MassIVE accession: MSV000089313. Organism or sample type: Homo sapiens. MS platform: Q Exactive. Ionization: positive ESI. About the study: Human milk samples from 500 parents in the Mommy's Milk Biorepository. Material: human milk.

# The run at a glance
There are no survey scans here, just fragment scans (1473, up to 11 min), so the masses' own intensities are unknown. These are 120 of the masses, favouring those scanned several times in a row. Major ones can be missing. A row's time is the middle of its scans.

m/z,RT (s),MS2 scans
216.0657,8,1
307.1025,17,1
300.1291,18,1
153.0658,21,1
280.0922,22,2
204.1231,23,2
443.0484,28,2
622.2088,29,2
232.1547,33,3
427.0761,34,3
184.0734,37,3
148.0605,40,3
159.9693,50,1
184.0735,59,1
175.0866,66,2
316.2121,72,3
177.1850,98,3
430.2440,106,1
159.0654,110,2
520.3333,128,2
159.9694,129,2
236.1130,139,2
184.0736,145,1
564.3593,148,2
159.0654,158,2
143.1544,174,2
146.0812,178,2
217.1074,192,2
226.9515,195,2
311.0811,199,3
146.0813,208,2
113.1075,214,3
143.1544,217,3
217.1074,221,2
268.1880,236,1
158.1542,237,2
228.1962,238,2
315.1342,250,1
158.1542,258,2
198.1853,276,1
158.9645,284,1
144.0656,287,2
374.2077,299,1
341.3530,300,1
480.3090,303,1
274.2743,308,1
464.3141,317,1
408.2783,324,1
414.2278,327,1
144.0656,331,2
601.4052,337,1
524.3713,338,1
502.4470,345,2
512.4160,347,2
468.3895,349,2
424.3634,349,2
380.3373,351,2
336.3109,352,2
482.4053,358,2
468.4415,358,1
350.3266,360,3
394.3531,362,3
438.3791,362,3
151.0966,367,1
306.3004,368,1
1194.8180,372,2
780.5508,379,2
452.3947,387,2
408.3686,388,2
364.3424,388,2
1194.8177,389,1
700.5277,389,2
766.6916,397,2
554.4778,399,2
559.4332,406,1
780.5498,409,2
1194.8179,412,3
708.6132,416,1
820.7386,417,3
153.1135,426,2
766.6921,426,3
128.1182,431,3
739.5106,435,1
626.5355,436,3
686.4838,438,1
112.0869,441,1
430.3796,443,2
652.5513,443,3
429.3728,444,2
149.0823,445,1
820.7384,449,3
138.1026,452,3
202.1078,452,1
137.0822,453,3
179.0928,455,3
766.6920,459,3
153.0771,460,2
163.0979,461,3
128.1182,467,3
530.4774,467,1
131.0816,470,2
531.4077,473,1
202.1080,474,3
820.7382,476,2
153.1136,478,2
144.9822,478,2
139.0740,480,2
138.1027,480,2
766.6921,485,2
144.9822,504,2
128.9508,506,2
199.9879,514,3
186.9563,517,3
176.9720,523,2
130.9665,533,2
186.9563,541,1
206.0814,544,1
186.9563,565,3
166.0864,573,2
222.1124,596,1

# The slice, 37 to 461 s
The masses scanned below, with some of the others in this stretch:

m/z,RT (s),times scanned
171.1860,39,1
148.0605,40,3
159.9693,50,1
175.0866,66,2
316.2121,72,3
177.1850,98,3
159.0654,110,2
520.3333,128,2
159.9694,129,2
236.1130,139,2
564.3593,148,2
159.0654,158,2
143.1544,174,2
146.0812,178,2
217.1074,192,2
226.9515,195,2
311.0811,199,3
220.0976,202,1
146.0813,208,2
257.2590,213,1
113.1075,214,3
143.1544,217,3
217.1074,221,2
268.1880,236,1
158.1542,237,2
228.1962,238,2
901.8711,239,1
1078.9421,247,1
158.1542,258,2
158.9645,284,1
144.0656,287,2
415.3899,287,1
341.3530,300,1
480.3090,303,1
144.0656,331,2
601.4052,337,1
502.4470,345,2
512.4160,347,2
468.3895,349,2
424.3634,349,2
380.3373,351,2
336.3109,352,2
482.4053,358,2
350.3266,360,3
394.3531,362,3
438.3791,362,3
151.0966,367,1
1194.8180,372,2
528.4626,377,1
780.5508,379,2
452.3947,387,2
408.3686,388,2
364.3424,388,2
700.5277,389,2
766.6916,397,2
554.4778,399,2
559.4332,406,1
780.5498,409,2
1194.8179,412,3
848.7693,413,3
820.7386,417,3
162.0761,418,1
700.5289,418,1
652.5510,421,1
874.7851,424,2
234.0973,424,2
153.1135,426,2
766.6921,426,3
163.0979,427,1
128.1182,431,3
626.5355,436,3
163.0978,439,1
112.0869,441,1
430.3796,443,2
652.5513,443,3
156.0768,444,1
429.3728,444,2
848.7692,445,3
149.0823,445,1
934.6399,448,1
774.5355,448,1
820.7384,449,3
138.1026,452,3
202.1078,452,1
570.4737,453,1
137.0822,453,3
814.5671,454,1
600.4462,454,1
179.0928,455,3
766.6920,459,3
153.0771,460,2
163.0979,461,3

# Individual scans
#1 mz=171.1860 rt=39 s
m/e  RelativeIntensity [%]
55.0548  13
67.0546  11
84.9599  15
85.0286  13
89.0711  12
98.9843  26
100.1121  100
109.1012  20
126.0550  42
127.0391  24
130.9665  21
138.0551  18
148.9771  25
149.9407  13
Ion C10H23N2+, likely [M+H]+ of C10H22N2; structure open. Much of the strong signal is not assigned to this ion.

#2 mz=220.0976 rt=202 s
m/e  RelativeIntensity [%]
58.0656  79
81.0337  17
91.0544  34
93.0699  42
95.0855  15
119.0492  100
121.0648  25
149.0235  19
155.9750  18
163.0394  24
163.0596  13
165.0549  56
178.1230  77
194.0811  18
Tentative composition C12H14NO3+. Possibly formed in the source.
Peak assignments: m/z 58.0656 C3H8N+ (loss of C9H6O3) | m/z 81.0337 C5H5O+ (loss of C7H9NO2) | m/z 91.0544 C7H7+ (loss of C5H7NO3) | m/z 93.0699 C7H9+ (loss of C5H5NO3) | m/z 95.0855 C7H11+ (loss of C5H3NO3) | m/z 119.0492 C8H7O+ (loss of C4H7NO2) | m/z 121.0648 C8H9O+ (loss of C4H5NO2) | m/z 149.0235 C8H5O3+ (loss of C4H9N) | m/z 163.0394 C9H7O3+ (loss of C3H7N) | m/z 165.0549 C9H9O3+ (loss of C3H5N) | m/z 194.0811 C10H12NO3+ (loss of C2H2)

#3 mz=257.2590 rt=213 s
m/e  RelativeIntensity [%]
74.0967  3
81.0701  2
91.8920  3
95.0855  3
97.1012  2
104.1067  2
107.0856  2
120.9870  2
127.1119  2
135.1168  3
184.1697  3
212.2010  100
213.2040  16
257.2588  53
[M+H]+ of C15H32N2O, probably N-[3-(dimethylamino)propyl]decanamide, CCCCCCCCCC(=O)NCCCN(C)C. Likely class: Fatty Acyls.
Peak assignments: m/z 212.2010 C13H26NO+ (loss of C2H7N) | m/z 257.2588 C15H33N2O+ (precursor)
Structure candidates for C15H32N2O [M+H]+, most likely first: N-[3-(dimethylamino)propyl]decanamide, CCCCCCCCCC(=O)NCCCN(C)C: 78% | other: 22%

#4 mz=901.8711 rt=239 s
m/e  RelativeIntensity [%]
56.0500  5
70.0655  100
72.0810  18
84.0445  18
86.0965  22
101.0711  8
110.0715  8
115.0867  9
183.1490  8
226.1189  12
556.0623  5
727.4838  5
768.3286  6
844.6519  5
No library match. No confident formula. Small ions: 115.0867 C5H11N2O+, 110.0715 C5H8N3+, 101.0711 C4H9N2O+, 86.0965 C5H12N+, 84.0445 C4H6NO+, 72.0810 C4H10N+, 70.0655 C4H8N+.

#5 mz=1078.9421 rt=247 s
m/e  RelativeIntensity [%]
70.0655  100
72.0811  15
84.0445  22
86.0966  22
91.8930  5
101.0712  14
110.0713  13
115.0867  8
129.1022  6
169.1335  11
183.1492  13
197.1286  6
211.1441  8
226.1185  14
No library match. No confident formula. Small ions: 169.1335 C9H17N2O+, 129.1022 C6H13N2O+, 115.0867 C5H11N2O+, 110.0713 C5H8N3+, 101.0712 C4H9N2O+, 86.0966 C5H12N+, 84.0445 C4H6NO+, 72.0811 C4H10N+, 70.0655 C4H8N+.

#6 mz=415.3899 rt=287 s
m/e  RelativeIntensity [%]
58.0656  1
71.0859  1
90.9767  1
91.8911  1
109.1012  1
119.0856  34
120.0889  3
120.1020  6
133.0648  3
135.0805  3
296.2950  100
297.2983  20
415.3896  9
Tentatively CCCCCCCCCCCCCCCC(=O)NCCC[N+](C)(C)CC(O)CO or a related isomer (C24H51N2O3, [M]+). Likely class: Fatty Acyls.
Peak assignments: m/z 119.0856 C9H11+ | m/z 120.1020 C5H14NO2+ | m/z 296.2950 C19H38NO+ (loss of C5H13NO2) | m/z 415.3896 C24H51N2O3+ (precursor)

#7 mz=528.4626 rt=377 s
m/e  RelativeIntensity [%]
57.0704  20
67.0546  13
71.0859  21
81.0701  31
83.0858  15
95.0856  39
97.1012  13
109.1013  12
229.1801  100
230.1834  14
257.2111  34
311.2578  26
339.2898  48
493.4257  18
The ion is C31H62NO5+. Likely class: Glycerolipids.
Peak assignments: m/z 57.0704 C4H9+ | m/z 67.0546 C5H7+ | m/z 71.0859 C5H11+ | m/z 81.0701 C6H9+ | m/z 83.0858 C6H11+ | m/z 95.0856 C7H11+ | m/z 97.1012 C7H13+ | m/z 109.1013 C8H13+ | m/z 229.1801 C13H25O3+ | m/z 257.2111 C15H29O3+ | m/z 311.2578 C19H35O3+ | m/z 339.2898 C21H39O3+ (loss of C10H23NO2) | m/z 493.4257 C31H57O4+ (loss of H2O + NH3)

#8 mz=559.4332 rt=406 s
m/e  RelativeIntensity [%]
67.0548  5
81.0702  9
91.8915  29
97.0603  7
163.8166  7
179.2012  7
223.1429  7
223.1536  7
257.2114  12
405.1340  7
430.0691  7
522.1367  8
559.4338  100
The ion is C33H60NaO5+. Another ion of the same compound would help confirm this.

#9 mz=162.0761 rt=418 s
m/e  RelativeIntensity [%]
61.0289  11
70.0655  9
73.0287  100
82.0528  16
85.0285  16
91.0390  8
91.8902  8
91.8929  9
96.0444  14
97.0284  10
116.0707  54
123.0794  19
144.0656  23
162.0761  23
The ion is C6H12NO4+.
Peak assignments: m/z 61.0289 C2H5O2+ (loss of C4H7NO2) | m/z 70.0655 C4H8N+ (loss of C2H4O4) | m/z 73.0287 C3H5O2+ (loss of C3H7NO2) | m/z 85.0285 C4H5O2+ (loss of C2H7NO2) | m/z 91.0390 C3H7O3+ (loss of C3H5NO) | m/z 96.0444 C5H6NO+ | m/z 97.0284 C5H5O2+ | m/z 116.0707 C5H10NO2+ (loss of CH2O2) | m/z 144.0656 C6H10NO3+ (loss of H2O) | m/z 162.0761 C6H12NO4+ (precursor)

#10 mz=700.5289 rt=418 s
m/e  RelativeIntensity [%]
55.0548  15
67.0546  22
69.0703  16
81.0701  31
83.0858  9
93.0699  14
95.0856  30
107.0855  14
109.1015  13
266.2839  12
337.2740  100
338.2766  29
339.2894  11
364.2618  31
The ion is C39H75NO7P+. Likely class: Glycerophospholipids.
Peak assignments: m/z 55.0548 C4H7+ | m/z 67.0546 C5H7+ | m/z 69.0703 C5H9+ | m/z 81.0701 C6H9+ | m/z 83.0858 C6H11+ | m/z 93.0699 C7H9+ | m/z 95.0856 C7H11+ | m/z 107.0855 C8H11+ | m/z 109.1015 C8H13+ | m/z 266.2839 C18H36N+ | m/z 337.2740 C21H37O3+ | m/z 339.2894 C21H39O3+ | m/z 364.2618 C18H39NO4P+

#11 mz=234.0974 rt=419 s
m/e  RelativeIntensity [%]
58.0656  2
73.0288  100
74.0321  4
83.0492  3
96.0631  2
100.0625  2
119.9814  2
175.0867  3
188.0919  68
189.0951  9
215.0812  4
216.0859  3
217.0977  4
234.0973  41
The ion is C9H16NO6+. Likely class: Carboxylic acids and derivatives.
Peak assignments: m/z 73.0288 C3H5O2+ (loss of C6H11NO4) | m/z 188.0919 C8H14NO4+ (loss of CH2O2) | m/z 234.0973 C9H16NO6+ (precursor)
Structure candidates for C9H15NO6 [M+H]+, most likely first: 2-[bis(2-formyloxyethyl)amino]ethyl formate, O=COCCN(CCOC=O)CCOC=O: 42% | 3-[bis(2-formyloxyethyl)amino]propanoic acid, O=COCCN(CCOC=O)CCC(=O)O: 5% | 3-[bis(2-carboxyethyl)amino]propanoic acid, O=C(O)CCN(CCC(=O)O)CCC(=O)O: 4% | other: 49%

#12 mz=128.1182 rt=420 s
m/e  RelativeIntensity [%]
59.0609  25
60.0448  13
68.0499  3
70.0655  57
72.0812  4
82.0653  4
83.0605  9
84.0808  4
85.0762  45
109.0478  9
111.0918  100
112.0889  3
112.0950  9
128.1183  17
The ion is C6H14N3+.
Peak assignments: m/z 59.0609 C2H7N2+ (loss of C4H7N) | m/z 70.0655 C4H8N+ (loss of C2H6N2) | m/z 83.0605 C4H7N2+ (loss of C2H7N) | m/z 85.0762 C4H9N2+ (loss of C2H5N) | m/z 111.0918 C6H11N2+ (loss of NH3) | m/z 128.1183 C6H14N3+ (precursor)
Structure candidates for C6H13N3 [M+H]+, most likely first: 2-(2-methyl-4,5-dihydroimidazol-1-yl)ethanamine, CC1=NCCN1CCN: 10% | other: 90%

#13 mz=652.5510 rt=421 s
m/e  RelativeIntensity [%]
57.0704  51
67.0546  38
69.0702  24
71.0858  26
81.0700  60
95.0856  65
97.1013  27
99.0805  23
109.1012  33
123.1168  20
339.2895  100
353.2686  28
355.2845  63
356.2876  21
triacylglycerol; TG 36:2; C39H70O6; [M+NH4]+.
Peak assignments: m/z 57.0704 C4H9+ | m/z 67.0546 C5H7+ | m/z 69.0702 C5H9+ | m/z 71.0858 C5H11+ | m/z 81.0700 C6H9+ | m/z 95.0856 C7H11+ | m/z 97.1013 C7H13+ | m/z 99.0805 C6H11O+ | m/z 109.1012 C8H13+ | m/z 123.1168 C9H15+ | m/z 339.2895 C21H39O3+ | m/z 353.2686 C21H37O4+ | m/z 355.2845 C21H39O4+

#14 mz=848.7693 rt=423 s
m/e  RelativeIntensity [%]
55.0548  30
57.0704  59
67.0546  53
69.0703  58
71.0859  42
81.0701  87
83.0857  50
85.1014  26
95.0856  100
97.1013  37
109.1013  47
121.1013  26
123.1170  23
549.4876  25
[M+NH4]+ of TG 50:2, C53H98O6 (rule-based lipid annotation).
Peak assignments: m/z 55.0548 C4H7+ | m/z 57.0704 C4H9+ | m/z 67.0546 C5H7+ | m/z 69.0703 C5H9+ | m/z 71.0859 C5H11+ | m/z 81.0701 C6H9+ | m/z 83.0857 C6H11+ | m/z 85.1014 C6H13+ | m/z 95.0856 C7H11+ | m/z 97.1013 C7H13+ | m/z 109.1013 C8H13+ | m/z 121.1013 C9H13+ | m/z 123.1170 C9H15+ | m/z 549.4876 C35H65O4+

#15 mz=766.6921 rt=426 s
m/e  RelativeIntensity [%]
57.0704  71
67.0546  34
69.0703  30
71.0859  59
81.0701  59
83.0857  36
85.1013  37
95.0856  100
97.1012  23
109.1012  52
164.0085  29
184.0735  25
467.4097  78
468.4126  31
[M+NH4]+ of TG 44:1, C47H88O6 (rule-based lipid annotation).
Peak assignments: m/z 57.0704 C4H9+ | m/z 67.0546 C5H7+ | m/z 69.0703 C5H9+ | m/z 71.0859 C5H11+ | m/z 81.0701 C6H9+ | m/z 83.0857 C6H11+ | m/z 85.1013 C6H13+ | m/z 95.0856 C7H11+ | m/z 97.1012 C7H13+ | m/z 109.1012 C8H13+ | m/z 467.4097 C29H55O4+

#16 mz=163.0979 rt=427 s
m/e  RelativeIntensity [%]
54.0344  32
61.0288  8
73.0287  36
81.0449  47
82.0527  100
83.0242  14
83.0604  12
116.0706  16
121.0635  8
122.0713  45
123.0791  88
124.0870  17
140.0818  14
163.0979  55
The ion is C8H11N4+.
Peak assignments: m/z 54.0344 C3H4N+ (loss of C5H7N3) | m/z 81.0449 C4H5N2+ (loss of C4H6N2) | m/z 83.0604 C4H7N2+ (loss of C4H4N2) | m/z 122.0713 C6H8N3+ (loss of C2H3N) | m/z 123.0791 C6H9N3+• | m/z 124.0870 C6H10N3+ (loss of C2HN) | m/z 163.0979 C8H11N4+ (precursor)

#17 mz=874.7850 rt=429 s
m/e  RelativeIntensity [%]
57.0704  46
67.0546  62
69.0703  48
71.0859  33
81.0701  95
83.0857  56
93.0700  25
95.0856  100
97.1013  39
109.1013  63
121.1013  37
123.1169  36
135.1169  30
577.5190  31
triacylglycerol; TG 52:3; C55H100O6; [M+NH4]+.
Peak assignments: m/z 57.0704 C4H9+ | m/z 67.0546 C5H7+ | m/z 69.0703 C5H9+ | m/z 71.0859 C5H11+ | m/z 81.0701 C6H9+ | m/z 83.0857 C6H11+ | m/z 93.0700 C7H9+ | m/z 95.0856 C7H11+ | m/z 97.1013 C7H13+ | m/z 109.1013 C8H13+ | m/z 121.1013 C9H13+ | m/z 123.1169 C9H15+ | m/z 135.1169 C10H15+ | m/z 577.5190 C37H69O4+

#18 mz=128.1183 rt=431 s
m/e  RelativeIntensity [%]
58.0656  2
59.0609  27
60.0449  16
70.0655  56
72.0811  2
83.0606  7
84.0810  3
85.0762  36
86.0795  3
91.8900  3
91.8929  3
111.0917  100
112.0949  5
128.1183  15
The ion is C6H14N3+.
Peak assignments: m/z 59.0609 C2H7N2+ (loss of C4H7N) | m/z 70.0655 C4H8N+ (loss of C2H6N2) | m/z 83.0606 C4H7N2+ (loss of C2H7N) | m/z 85.0762 C4H9N2+ (loss of C2H5N) | m/z 111.0917 C6H11N2+ (loss of NH3) | m/z 128.1183 C6H14N3+ (precursor)
Structure candidates for C6H13N3 [M+H]+, most likely first: 2-(2-methyl-4,5-dihydroimidazol-1-yl)ethanamine, CC1=NCCN1CCN: 10% | other: 90%

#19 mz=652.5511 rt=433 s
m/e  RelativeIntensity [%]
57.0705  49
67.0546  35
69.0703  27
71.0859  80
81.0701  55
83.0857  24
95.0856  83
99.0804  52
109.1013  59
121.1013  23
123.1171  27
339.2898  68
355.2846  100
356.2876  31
Lipid: TG 36:2 (C39H70O6, [M+NH4]+). Only the total of carbons and double bonds is known.
Peak assignments: m/z 57.0705 C4H9+ | m/z 67.0546 C5H7+ | m/z 69.0703 C5H9+ | m/z 71.0859 C5H11+ | m/z 81.0701 C6H9+ | m/z 83.0857 C6H11+ | m/z 95.0856 C7H11+ | m/z 99.0804 C6H11O+ | m/z 109.1013 C8H13+ | m/z 121.1013 C9H13+ | m/z 123.1171 C9H15+ | m/z 339.2898 C21H39O3+ | m/z 355.2846 C21H39O4+

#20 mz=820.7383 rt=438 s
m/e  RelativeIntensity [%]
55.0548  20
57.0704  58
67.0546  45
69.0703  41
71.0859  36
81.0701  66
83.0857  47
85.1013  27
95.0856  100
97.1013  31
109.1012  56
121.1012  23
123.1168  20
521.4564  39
triacylglycerol; TG 48:2; C51H94O6; [M+NH4]+.
Peak assignments: m/z 55.0548 C4H7+ | m/z 57.0704 C4H9+ | m/z 67.0546 C5H7+ | m/z 69.0703 C5H9+ | m/z 71.0859 C5H11+ | m/z 81.0701 C6H9+ | m/z 83.0857 C6H11+ | m/z 85.1013 C6H13+ | m/z 95.0856 C7H11+ | m/z 97.1013 C7H13+ | m/z 109.1012 C8H13+ | m/z 121.1012 C9H13+ | m/z 123.1168 C9H15+ | m/z 521.4564 C33H61O4+

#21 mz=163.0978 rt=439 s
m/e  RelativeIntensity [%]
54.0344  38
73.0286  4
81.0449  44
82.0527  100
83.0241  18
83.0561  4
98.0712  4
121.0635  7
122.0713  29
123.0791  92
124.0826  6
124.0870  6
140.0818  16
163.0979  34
The ion is C8H11N4+.
Peak assignments: m/z 54.0344 C3H4N+ (loss of C5H7N3) | m/z 81.0449 C4H5N2+ (loss of C4H6N2) | m/z 98.0712 C4H8N3+ (loss of C4H3N) | m/z 122.0713 C6H8N3+ (loss of C2H3N) | m/z 123.0791 C6H9N3+• | m/z 124.0870 C6H10N3+ (loss of C2HN) | m/z 163.0979 C8H11N4+ (precursor)

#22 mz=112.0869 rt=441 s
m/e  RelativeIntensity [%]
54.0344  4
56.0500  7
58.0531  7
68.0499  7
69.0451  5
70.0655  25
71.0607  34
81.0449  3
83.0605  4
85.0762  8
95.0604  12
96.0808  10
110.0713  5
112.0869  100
The ion is C5H10N3+.
Peak assignments: m/z 54.0344 C3H4N+ (loss of C2H6N2) | m/z 56.0500 C3H6N+ (loss of C2H4N2) | m/z 68.0499 C4H6N+ (loss of CH4N2) | m/z 69.0451 C3H5N2+ (loss of C2H5N) | m/z 70.0655 C4H8N+ (loss of CH2N2) | m/z 71.0607 C3H7N2+ (loss of C2H3N) | m/z 81.0449 C4H5N2+ (loss of CH5N) | m/z 83.0605 C4H7N2+ (loss of CH3N) | m/z 85.0762 C4H9N2+ (loss of HCN) | m/z 95.0604 C5H7N2+ (loss of NH3) | m/z 112.0869 C5H10N3+ (precursor)

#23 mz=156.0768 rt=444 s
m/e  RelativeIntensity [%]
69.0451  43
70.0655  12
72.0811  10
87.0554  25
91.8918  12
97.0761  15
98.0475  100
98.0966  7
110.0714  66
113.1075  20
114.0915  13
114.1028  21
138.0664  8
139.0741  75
[M+H]+ of C6H9N3O2, probably histidine, NC(Cc1c[nH]cn1)C(=O)O.
Peak assignments: m/z 69.0451 C3H5N2+ (loss of C3H5NO2) | m/z 70.0655 C4H8N+ (loss of C2H2N2O2) | m/z 72.0811 C4H10N+ (loss of C2N2O2) | m/z 87.0554 C3H7N2O+ (loss of C3H3NO) | m/z 97.0761 C5H9N2+ (loss of CHNO2) | m/z 110.0714 C5H8N3+ histidine immonium | m/z 138.0664 C6H8N3O+ (loss of H2O) | m/z 139.0741 C6H9N3O+•
Structure candidates for C6H9N3O2 [M+H]+, most likely first: histidine, NC(Cc1c[nH]cn1)C(=O)O: 75% | other: 25%

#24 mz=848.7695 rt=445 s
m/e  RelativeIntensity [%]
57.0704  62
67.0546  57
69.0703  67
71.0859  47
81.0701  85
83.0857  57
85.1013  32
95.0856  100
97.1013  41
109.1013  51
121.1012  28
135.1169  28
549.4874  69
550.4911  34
Lipid: TG 50:2 (C53H98O6, [M+NH4]+).
Peak assignments: m/z 57.0704 C4H9+ | m/z 67.0546 C5H7+ | m/z 69.0703 C5H9+ | m/z 71.0859 C5H11+ | m/z 81.0701 C6H9+ | m/z 83.0857 C6H11+ | m/z 85.1013 C6H13+ | m/z 95.0856 C7H11+ | m/z 97.1013 C7H13+ | m/z 109.1013 C8H13+ | m/z 121.1012 C9H13+ | m/z 135.1169 C10H15+ | m/z 549.4874 C35H65O4+

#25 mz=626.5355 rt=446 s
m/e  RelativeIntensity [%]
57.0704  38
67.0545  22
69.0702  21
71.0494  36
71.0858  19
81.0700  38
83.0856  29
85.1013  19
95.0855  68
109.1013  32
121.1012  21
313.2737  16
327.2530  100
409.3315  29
Ion C37H72NO6+, likely [M+NH4]+ of C37H68O6; structure open. Likely class: Glycerolipids.
Peak assignments: m/z 57.0704 C4H9+ | m/z 67.0545 C5H7+ | m/z 69.0702 C5H9+ | m/z 71.0494 C4H7O+ | m/z 71.0858 C5H11+ | m/z 81.0700 C6H9+ | m/z 83.0856 C6H11+ | m/z 85.1013 C6H13+ | m/z 95.0855 C7H11+ | m/z 109.1013 C8H13+ | m/z 121.1012 C9H13+ | m/z 313.2737 C19H37O3+ | m/z 327.2530 C19H35O4+ | m/z 409.3315 C25H45O4+

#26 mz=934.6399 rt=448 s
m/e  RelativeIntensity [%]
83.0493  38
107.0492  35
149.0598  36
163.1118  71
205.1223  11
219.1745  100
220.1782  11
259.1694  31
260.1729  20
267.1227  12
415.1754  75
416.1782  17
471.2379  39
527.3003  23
[M+NH4]+ of C56H84O10; best candidate, uncertain: CC(C)(C)c1cc(CCC(=O)OCC(CO)(COC(=O)CCc2cc(C(C)(C)C)c(O)c(C(C)(C)C)c2)COC(=O)CCc2cc(C(C)(C)C)c(O)c(C(C)(C)C)c2)cc(C(C)(C)C)c1O. Likely class: Benzene and substituted derivatives.
Peak assignments: m/z 83.0493 C5H7O+ | m/z 107.0492 C7H7O+ | m/z 149.0598 C9H9O2+ | m/z 163.1118 C11H15O+ | m/z 205.1223 C13H17O2+ | m/z 219.1745 C15H23O+ | m/z 259.1694 C17H23O2+ | m/z 267.1227 C14H19O5+ | m/z 415.1754 C23H27O7+ | m/z 471.2379 C27H35O7+ | m/z 527.3003 C31H43O7+
Structure candidates for C56H84O10 [M+NH4]+, most likely first: CC(C)(C)c1cc(CCC(=O)OCC(CO)(COC(=O)CCc2cc(C(C)(C)C)c(O)c(C(C)(C)C)c2)COC(=O)CCc2cc(C(C)(C)C)c(O)c(C(C)(C)C)c2)cc(C(C)(C)C)c1O: 68% | other: 32%

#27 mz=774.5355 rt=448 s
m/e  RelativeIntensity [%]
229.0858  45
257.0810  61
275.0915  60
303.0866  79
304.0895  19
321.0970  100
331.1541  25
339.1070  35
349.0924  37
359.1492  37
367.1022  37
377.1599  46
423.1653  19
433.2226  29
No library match. No confident formula.

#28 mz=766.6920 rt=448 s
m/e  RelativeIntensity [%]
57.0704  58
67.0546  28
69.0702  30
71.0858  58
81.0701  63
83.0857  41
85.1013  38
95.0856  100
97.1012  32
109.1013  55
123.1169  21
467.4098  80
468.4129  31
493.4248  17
Level 3: TG 44:1 | C47H88O6 | [M+NH4]+. Only the total of carbons and double bonds is known.
Peak assignments: m/z 57.0704 C4H9+ | m/z 67.0546 C5H7+ | m/z 69.0702 C5H9+ | m/z 71.0858 C5H11+ | m/z 81.0701 C6H9+ | m/z 83.0857 C6H11+ | m/z 85.1013 C6H13+ | m/z 95.0856 C7H11+ | m/z 97.1012 C7H13+ | m/z 109.1013 C8H13+ | m/z 123.1169 C9H15+ | m/z 467.4098 C29H55O4+ | m/z 493.4248 C31H57O4+

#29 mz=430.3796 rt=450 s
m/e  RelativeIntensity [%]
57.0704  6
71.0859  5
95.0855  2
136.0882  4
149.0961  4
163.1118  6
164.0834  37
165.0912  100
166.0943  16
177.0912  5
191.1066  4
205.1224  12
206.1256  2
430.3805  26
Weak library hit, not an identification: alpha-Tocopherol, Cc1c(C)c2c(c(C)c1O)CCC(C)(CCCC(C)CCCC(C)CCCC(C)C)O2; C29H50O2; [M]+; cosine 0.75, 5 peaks. No confident formula. Small ions: 165.0912 C10H13O2+, 163.1118 C11H15O+.

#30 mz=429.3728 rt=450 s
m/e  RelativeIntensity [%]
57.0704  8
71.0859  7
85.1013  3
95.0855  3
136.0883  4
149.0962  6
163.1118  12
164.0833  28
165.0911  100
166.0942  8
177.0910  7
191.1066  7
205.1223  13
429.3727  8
The ion is C29H49O2+. Likely class: Prenol lipids.
Peak assignments: m/z 57.0704 C4H9+ | m/z 71.0859 C5H11+ | m/z 149.0962 C10H13O+ | m/z 163.1118 C11H15O+ | m/z 164.0833 C10H12O2+• | m/z 165.0911 C10H13O2+ | m/z 177.0910 C11H13O2+ | m/z 191.1066 C12H15O2+ | m/z 205.1223 C13H17O2+ | m/z 429.3727 C29H49O2+ (precursor)
Structure candidates for C29H48O2 [M+H]+, most likely first: Cc1c(C)c2c(c(C)c1O)CCC(C)(C=CCC(C)CCCC(C)CCCC(C)C)O2: 26% | other: 74%

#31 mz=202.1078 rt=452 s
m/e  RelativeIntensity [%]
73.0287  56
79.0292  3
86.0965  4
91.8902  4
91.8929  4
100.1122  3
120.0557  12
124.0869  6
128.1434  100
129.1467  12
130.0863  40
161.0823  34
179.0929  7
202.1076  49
The ion is C9H16NO4+. This scan alone may not settle the call.

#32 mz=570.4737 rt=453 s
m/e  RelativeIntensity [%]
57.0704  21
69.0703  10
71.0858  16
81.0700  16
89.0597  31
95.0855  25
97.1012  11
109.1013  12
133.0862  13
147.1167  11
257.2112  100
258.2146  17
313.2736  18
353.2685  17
Tentative composition C33H64NO6+.
Peak assignments: m/z 57.0704 C4H9+ | m/z 69.0703 C5H9+ | m/z 71.0858 C5H11+ | m/z 81.0700 C6H9+ | m/z 95.0855 C7H11+ | m/z 97.1012 C7H13+ | m/z 109.1013 C8H13+ | m/z 147.1167 C11H15+ | m/z 257.2112 C15H29O3+ | m/z 313.2736 C19H37O3+ | m/z 353.2685 C21H37O4+

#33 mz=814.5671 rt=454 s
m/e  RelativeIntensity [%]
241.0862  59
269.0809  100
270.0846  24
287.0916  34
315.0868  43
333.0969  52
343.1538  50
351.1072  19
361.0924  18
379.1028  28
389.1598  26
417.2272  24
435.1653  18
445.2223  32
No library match. No confident formula.

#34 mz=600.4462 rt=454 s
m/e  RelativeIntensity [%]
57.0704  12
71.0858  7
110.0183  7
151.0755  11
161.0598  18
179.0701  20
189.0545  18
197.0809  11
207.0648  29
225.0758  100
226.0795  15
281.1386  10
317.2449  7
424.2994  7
Ion C33H62NO8+, likely [M+NH4]+ of C33H58O8; structure open. Likely class: Carboxylic acids and derivatives.
Peak assignments: m/z 57.0704 C4H9+ | m/z 71.0858 C5H11+ | m/z 151.0755 C9H11O2+ | m/z 161.0598 C10H9O2+ | m/z 179.0701 C10H11O3+ | m/z 189.0545 C11H9O3+ | m/z 197.0809 C10H13O4+ | m/z 207.0648 C11H11O4+ | m/z 225.0758 C11H13O5+ | m/z 281.1386 C15H21O5+

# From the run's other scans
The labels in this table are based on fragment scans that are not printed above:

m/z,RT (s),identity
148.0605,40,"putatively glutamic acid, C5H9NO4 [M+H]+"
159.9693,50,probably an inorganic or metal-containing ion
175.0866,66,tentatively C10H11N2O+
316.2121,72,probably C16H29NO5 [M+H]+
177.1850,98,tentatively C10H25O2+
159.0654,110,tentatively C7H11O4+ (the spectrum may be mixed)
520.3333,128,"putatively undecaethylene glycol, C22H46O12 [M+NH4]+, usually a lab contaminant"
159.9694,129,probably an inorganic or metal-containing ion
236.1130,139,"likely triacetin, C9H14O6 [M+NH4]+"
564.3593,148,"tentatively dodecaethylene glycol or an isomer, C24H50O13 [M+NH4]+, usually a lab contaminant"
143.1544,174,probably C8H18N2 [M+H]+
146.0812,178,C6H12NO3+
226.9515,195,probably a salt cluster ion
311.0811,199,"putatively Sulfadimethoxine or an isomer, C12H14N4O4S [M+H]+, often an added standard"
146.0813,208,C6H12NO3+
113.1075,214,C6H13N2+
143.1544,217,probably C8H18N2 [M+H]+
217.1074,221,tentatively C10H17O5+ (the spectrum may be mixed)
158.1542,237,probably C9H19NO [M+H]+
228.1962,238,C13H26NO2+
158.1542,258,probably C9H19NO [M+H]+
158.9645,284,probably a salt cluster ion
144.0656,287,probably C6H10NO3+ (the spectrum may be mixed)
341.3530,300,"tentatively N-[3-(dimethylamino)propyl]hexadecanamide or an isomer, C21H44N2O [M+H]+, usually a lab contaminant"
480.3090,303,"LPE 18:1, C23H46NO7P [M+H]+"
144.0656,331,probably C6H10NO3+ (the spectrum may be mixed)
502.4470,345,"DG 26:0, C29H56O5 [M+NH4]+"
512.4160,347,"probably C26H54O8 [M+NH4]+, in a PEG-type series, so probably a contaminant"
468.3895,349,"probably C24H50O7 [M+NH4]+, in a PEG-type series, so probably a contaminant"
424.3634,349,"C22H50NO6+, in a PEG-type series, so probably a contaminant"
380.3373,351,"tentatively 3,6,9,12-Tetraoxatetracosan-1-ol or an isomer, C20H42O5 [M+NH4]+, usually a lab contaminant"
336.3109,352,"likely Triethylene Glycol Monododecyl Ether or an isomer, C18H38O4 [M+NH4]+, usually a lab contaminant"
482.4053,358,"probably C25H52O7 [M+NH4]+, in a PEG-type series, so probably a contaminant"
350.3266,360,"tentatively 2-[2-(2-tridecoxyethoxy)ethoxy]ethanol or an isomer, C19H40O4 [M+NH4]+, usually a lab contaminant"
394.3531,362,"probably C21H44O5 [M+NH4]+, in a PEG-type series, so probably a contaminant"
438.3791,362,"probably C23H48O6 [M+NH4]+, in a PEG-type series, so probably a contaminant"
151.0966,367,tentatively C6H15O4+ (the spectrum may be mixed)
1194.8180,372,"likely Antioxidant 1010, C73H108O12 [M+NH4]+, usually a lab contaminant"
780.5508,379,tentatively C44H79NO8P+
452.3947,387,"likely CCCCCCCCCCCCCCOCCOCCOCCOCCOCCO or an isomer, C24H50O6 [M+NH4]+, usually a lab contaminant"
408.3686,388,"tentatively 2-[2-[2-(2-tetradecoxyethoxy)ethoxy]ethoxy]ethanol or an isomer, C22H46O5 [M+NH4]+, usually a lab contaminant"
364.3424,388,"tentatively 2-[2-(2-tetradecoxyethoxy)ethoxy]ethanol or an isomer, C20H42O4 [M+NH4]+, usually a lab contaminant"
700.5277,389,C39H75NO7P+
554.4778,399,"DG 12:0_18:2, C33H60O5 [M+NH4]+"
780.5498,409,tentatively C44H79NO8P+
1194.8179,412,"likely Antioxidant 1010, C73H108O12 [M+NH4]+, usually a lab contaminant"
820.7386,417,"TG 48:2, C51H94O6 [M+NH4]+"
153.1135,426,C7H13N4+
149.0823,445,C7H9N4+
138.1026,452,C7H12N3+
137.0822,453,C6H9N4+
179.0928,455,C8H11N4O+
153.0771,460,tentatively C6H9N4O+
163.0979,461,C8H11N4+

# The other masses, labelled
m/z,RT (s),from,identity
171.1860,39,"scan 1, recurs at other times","probably C10H22N2 [M+H]+ (the spectrum may be mixed) (perhaps background, or a peak's tail)"
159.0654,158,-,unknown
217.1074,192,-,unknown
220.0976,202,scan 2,tentatively C12H14NO3+
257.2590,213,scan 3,"likely N-[3-(dimethylamino)propyl]decanamide, C15H32N2O [M+H]+, usually a lab contaminant"
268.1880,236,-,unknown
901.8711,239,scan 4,unknown
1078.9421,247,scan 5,unknown
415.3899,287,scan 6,"tentatively CCCCCCCCCCCCCCCC(=O)NCCC[N+](C)(C)CC(O)CO or an isomer, C24H51N2O3 [M]+, usually a lab contaminant"
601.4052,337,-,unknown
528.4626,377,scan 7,C31H62NO5+
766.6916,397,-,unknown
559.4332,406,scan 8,probably C33H60NaO5+
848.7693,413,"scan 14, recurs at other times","TG 50:2, C53H98O6 [M+NH4]+ (perhaps background, or a peak's tail)"
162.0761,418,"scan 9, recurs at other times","C6H12NO4+ (perhaps background, or a peak's tail)"
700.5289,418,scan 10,C39H75NO7P+
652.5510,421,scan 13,"TG 36:2, C39H70O6 [M+NH4]+"
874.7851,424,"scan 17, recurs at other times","TG 52:3, C55H100O6 [M+NH4]+ (perhaps background, or a peak's tail)"
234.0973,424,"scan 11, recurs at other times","C9H16NO6+ (perhaps background, or a peak's tail)"
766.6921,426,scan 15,"TG 44:1, C47H88O6 [M+NH4]+"
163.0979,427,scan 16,C8H11N4+
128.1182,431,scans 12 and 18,C6H14N3+
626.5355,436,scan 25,probably C37H68O6 [M+NH4]+
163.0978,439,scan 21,C8H11N4+
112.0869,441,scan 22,C5H10N3+
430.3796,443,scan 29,unknown
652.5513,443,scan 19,"TG 36:2, C39H70O6 [M+NH4]+"
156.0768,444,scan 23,"likely histidine, C6H9N3O2 [M+H]+"
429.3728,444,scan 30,C29H49O2+
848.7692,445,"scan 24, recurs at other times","TG 50:2, C53H98O6 [M+NH4]+ (perhaps background, or a peak's tail)"
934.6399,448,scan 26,"tentatively CC(C)(C)c1cc(CCC(=O)OCC(CO)(COC(=O)CCc2cc(C(C)(C)C)c(O)c(C(C)(C)C)c2)COC(=O)CCc2cc(C(C)(C)C)c(O)c(C(C)(C)C)c2)cc(C(C)(C)C)c1O, C56H84O10 [M+NH4]+, usually a lab contaminant"
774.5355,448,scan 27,unknown
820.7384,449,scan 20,"TG 48:2, C51H94O6 [M+NH4]+"
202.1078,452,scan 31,probably C9H16NO4+
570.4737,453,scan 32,tentatively C33H64NO6+
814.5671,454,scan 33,unknown
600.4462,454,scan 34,probably C33H58O8 [M+NH4]+
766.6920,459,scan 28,"TG 44:1, C47H88O6 [M+NH4]+"